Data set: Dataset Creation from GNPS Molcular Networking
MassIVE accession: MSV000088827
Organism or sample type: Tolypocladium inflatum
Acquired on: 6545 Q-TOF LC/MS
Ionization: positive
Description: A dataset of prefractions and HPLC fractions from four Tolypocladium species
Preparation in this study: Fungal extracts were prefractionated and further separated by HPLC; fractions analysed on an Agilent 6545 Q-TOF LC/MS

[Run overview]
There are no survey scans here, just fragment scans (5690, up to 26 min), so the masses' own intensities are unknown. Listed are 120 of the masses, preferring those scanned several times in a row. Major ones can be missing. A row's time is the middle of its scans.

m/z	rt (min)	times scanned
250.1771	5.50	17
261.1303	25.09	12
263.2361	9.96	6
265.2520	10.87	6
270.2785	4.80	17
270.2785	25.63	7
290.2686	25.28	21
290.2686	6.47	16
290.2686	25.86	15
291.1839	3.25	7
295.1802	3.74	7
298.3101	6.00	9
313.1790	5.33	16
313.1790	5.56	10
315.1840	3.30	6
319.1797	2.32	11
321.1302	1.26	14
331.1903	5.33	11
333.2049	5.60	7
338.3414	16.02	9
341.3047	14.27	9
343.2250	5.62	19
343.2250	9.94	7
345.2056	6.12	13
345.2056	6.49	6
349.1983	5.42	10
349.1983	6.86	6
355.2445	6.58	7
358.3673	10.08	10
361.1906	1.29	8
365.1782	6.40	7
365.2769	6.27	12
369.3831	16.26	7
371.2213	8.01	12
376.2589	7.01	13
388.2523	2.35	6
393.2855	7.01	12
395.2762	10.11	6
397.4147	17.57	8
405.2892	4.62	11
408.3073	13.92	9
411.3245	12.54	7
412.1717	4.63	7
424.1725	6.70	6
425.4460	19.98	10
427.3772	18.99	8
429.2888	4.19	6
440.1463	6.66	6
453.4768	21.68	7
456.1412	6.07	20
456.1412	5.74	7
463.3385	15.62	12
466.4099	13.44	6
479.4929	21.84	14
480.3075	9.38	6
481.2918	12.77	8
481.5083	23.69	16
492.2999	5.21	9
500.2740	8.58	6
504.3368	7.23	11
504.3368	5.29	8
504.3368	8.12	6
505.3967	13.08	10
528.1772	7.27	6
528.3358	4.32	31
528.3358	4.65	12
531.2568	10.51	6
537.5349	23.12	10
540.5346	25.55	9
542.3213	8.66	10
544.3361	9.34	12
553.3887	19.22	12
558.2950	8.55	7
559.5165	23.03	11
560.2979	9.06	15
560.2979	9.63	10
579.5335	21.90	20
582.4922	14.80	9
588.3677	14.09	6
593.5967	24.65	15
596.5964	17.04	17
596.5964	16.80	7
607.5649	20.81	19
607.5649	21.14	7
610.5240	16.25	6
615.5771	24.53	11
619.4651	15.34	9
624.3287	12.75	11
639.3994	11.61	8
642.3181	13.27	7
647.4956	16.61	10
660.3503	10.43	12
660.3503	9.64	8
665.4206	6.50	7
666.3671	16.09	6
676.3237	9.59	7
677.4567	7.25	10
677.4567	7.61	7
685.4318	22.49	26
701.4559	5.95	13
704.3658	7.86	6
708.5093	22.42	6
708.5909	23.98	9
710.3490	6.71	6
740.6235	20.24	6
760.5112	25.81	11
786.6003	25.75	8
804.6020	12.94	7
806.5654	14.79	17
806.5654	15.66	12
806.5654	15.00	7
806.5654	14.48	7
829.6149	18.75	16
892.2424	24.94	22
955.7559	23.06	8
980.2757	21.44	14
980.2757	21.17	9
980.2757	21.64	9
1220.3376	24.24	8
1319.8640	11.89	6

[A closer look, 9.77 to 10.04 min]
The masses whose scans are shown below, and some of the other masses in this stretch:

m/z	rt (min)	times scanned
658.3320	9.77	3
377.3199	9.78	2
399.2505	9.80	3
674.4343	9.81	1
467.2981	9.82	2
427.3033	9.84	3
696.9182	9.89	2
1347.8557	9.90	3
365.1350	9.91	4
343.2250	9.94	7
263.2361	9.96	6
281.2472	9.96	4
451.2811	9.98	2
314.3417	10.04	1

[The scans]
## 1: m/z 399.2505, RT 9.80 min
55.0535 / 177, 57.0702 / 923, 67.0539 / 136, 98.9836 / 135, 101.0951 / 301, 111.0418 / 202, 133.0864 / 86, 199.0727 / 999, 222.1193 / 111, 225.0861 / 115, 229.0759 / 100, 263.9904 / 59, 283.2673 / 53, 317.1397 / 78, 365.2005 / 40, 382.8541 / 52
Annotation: [M+H]+ of C18H39O7P, probably Tri(butoxyethyl)phosphate, CCCCOCCOP(=O)(OCCOCCCC)OCCOCCCC. (p = 0.81). Class: Organic phosphoric acids and derivatives. This scan alone may not settle the call.
Peak assignments: 55.0535 = C4H7+ | 57.0702 = C4H9+ | 67.0539 = C5H7+ | 98.9836 = H4O4P+ | 133.0864 = C6H13O3+ | 199.0727 = C6H16O5P+
Candidates for C18H39O7P [M+H]+, with the chance of each: Tri(butoxyethyl)phosphate, CCCCOCCOP(=O)(OCCOCCCC)OCCOCCCC (0.81) | none of these (0.19)

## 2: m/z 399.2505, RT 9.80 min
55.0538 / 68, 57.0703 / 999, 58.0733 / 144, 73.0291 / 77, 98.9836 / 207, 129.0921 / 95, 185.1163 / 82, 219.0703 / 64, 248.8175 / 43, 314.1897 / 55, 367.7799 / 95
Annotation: [M+H]+ of C18H39O7P, probably Tri(butoxyethyl)phosphate, CCCCOCCOP(=O)(OCCOCCCC)OCCOCCCC. This scan alone may not settle the call. (p = 0.79).
Peak assignments: 55.0538 = C4H7+ | 57.0703 = C4H9+ | 73.0291 = C3H5O2+ | 98.9836 = H4O4P+ | 129.0921 = C7H13O2+
Candidates for C18H39O7P [M+H]+, with the chance of each: Tri(butoxyethyl)phosphate, CCCCOCCOP(=O)(OCCOCCCC)OCCOCCCC (0.79) | none of these (0.21)

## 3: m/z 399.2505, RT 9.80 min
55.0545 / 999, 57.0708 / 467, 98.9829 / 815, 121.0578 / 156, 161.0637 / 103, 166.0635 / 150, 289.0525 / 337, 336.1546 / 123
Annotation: [M+H]+ of C18H39O7P; probably Tri(butoxyethyl)phosphate, CCCCOCCOP(=O)(OCCOCCCC)OCCOCCCC or a near isomer. This scan alone may not settle the call. (p = 0.88).
Peak assignments: 55.0545 = C4H7+ | 57.0708 = C4H9+ | 166.0635 = C9H10O3+•
Candidates for C18H39O7P [M+H]+, with the chance of each: Tri(butoxyethyl)phosphate, CCCCOCCOP(=O)(OCCOCCCC)OCCOCCCC (0.44) | tris[2-[(2-methylpropan-2-yl)oxy]ethyl] phosphate, CC(C)(C)OCCOP(=O)(OCCOC(C)(C)C)OCCOC(C)(C)C (0.06) | none of these (0.50)

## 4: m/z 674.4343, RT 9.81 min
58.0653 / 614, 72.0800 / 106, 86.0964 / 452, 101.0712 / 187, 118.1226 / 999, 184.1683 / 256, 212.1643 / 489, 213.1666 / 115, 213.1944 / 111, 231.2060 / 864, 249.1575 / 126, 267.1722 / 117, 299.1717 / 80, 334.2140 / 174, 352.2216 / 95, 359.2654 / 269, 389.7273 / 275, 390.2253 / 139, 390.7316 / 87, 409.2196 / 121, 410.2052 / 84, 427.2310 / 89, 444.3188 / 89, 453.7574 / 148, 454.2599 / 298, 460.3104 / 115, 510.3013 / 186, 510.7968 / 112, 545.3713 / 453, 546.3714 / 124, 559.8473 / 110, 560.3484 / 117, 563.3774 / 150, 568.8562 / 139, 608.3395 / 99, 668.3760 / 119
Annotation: Low-mass fragments fit 118.1226 C6H16NO+, 101.0712 C4H9N2O+, 86.0964 C5H12N+, 58.0653 C3H8N+. Possible markers: 86.0964 (leucine or isoleucine immonium). No formula scored well. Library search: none.

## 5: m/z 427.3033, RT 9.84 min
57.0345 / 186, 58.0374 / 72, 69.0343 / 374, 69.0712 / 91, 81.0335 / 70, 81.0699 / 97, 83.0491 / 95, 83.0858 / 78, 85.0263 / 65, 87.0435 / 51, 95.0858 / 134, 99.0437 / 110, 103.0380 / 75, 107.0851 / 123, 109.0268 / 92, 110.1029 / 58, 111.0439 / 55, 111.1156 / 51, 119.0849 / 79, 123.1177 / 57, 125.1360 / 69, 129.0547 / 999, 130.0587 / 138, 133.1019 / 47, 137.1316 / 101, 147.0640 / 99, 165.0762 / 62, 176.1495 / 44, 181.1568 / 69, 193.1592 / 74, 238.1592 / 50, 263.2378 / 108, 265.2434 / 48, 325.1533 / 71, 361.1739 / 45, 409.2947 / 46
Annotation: Best ion formula, uncertain: C24H43O6+. This scan alone may not settle the call. (p = 0.78).
Peak assignments: 57.0345 = C3H5O+ | 69.0343 = C4H5O+ | 81.0335 = C5H5O+ | 81.0699 = C6H9+ | 83.0491 = C5H7O+ | 83.0858 = C6H11+ | 87.0435 = C4H7O2+ | 95.0858 = C7H11+ | 99.0437 = C5H7O2+ | 107.0851 = C8H11+ | 111.0439 = C6H7O2+ | 119.0849 = C9H11+ | 123.1177 = C9H15+ | 129.0547 = C6H9O3+ | 133.1019 = C10H13+ | 165.0762 = C6H13O5+ | 193.1592 = C13H21O+ | 263.2378 = C18H31O+ loss of C6H12O5 | 409.2947 = C24H41O5+ loss of H2O

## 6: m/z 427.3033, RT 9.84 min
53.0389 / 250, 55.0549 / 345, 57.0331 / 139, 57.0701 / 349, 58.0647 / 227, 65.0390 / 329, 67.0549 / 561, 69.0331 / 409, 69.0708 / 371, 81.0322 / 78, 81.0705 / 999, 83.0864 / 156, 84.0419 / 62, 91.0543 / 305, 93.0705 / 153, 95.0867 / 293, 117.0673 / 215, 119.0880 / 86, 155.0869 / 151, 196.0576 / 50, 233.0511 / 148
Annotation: Best ion formula, uncertain: C24H43O6+. This scan alone may not settle the call. (p = 0.74).
Peak assignments: 53.0389 = C4H5+ | 55.0549 = C4H7+ | 57.0331 = C3H5O+ | 57.0701 = C4H9+ | 65.0390 = C5H5+ | 67.0549 = C5H7+ | 69.0331 = C4H5O+ | 69.0708 = C5H9+ | 81.0705 = C6H9+ | 83.0864 = C6H11+ | 91.0543 = C7H7+ | 93.0705 = C7H9+

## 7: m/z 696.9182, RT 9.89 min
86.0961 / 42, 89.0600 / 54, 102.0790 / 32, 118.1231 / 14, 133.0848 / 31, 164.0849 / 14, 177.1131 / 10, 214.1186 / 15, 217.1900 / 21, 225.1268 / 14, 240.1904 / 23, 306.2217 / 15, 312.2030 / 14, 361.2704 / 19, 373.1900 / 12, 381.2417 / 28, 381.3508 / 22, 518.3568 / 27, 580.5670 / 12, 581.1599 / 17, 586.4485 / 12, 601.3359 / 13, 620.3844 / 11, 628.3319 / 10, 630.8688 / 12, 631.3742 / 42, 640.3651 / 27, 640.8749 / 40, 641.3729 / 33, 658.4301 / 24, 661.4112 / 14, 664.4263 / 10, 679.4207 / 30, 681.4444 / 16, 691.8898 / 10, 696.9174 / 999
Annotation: Low-mass fragments fit 118.1231 C6H16NO+, 89.0600 C4H9O2+, 86.0961 C5H12N+. Possible markers: 89.0600 (polyethylene glycol unit), 86.0961 (leucine or isoleucine immonium). No formula scored well. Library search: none.

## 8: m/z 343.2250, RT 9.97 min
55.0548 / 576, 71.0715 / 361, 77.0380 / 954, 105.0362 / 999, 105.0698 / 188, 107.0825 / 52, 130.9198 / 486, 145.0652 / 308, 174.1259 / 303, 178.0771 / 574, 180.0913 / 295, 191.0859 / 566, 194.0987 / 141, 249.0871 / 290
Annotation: Low-mass fragments fit 105.0698 C8H9+, 55.0548 C4H7+. No formula scored well. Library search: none.

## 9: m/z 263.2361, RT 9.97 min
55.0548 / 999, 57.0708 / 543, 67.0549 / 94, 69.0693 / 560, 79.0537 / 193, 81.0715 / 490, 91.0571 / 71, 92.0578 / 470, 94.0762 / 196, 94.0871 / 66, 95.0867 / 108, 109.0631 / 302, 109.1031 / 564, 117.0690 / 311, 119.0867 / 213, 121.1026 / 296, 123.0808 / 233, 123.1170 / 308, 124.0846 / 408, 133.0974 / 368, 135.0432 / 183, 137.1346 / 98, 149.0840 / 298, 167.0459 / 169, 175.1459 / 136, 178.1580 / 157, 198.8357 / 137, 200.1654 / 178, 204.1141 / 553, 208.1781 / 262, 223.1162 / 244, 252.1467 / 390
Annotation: The ion is C18H31O+. Some main peaks are unassigned, so the spectrum may be mixed.

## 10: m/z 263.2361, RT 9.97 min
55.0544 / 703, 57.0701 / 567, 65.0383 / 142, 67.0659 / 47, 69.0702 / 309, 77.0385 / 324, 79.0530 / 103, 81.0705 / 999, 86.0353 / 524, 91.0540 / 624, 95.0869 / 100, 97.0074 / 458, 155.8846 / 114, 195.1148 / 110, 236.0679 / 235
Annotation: The ion is C18H31O+. (p = 0.97).
Peak assignments: 55.0544 = C4H7+ | 57.0701 = C4H9+ | 65.0383 = C5H5+ loss of C13H26O | 69.0702 = C5H9+ loss of C13H22O | 77.0385 = C6H5+ loss of C12H26O | 81.0705 = C6H9+ loss of C12H22O | 91.0540 = C7H7+ loss of C11H24O

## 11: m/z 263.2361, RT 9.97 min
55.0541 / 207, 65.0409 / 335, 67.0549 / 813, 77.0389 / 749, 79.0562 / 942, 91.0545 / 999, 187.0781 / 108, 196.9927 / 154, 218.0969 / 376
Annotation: C18H31O+; most likely C18H30O as [M+H]+. No structure assigned. (p = 0.87).
Peak assignments: 55.0541 = C4H7+ | 67.0549 = C5H7+ loss of C13H24O | 77.0389 = C6H5+ loss of C12H26O | 91.0545 = C7H7+ loss of C11H24O

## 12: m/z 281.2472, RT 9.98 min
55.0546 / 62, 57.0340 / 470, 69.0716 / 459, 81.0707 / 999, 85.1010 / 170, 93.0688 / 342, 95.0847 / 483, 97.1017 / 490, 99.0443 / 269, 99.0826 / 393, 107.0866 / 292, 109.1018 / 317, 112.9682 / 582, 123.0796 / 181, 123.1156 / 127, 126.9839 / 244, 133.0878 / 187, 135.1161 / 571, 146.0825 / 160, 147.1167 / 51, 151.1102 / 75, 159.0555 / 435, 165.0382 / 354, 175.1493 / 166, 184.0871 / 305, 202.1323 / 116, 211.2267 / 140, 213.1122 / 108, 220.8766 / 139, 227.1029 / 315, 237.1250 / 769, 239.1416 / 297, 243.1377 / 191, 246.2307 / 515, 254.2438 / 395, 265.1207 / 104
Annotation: Best ion formula, uncertain: C18H33O2+. Some main peaks are unassigned, so the spectrum may be mixed.

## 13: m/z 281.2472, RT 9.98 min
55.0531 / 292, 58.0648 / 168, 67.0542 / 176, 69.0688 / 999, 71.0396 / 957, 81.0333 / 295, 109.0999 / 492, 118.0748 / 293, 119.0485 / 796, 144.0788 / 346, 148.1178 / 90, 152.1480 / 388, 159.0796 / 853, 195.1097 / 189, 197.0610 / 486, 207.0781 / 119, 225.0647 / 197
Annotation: Best ion formula, uncertain: C18H33O2+. This scan alone may not settle the call. Some main peaks are unassigned, so the spectrum may be mixed.

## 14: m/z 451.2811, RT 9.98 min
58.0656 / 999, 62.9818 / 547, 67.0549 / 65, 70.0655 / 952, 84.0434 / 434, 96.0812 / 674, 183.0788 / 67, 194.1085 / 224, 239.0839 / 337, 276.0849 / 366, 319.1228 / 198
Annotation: Low-mass fragments fit 96.0812 C6H10N+, 70.0655 C4H8N+, 67.0549 C5H7+, 58.0656 C3H8N+. Possible markers: 70.0655 (proline immonium). No formula scored well. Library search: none.

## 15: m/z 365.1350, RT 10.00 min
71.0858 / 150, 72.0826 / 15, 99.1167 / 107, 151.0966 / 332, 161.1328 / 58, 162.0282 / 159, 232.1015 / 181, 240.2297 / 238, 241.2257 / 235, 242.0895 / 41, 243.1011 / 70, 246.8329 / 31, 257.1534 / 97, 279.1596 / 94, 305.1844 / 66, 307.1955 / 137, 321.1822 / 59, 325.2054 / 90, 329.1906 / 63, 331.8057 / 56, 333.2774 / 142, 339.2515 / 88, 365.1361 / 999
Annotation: Best ion formula, uncertain: C20H22NaO5+. This scan alone may not settle the call.

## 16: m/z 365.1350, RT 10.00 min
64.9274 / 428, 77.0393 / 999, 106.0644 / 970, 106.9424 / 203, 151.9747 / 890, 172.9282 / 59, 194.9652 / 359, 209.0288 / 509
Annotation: Best ion formula, uncertain: C20H22NaO5+. This scan alone may not settle the call. Some main peaks are unassigned, so the spectrum may be mixed.

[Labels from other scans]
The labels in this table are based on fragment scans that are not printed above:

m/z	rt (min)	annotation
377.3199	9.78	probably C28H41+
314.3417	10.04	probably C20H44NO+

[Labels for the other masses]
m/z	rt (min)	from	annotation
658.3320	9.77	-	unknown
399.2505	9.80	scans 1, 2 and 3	likely Tri(butoxyethyl)phosphate, C18H39O7P [M+H]+, usually a lab contaminant
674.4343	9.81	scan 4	unknown
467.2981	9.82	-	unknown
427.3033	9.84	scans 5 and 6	tentatively C24H43O6+
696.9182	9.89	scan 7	unknown
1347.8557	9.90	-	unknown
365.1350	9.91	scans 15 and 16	tentatively C20H22NaO5+
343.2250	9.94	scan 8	unknown
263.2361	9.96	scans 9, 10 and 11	probably C18H30O [M+H]+
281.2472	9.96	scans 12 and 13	tentatively C18H33O2+ (the spectrum may be mixed)
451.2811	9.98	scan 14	unknown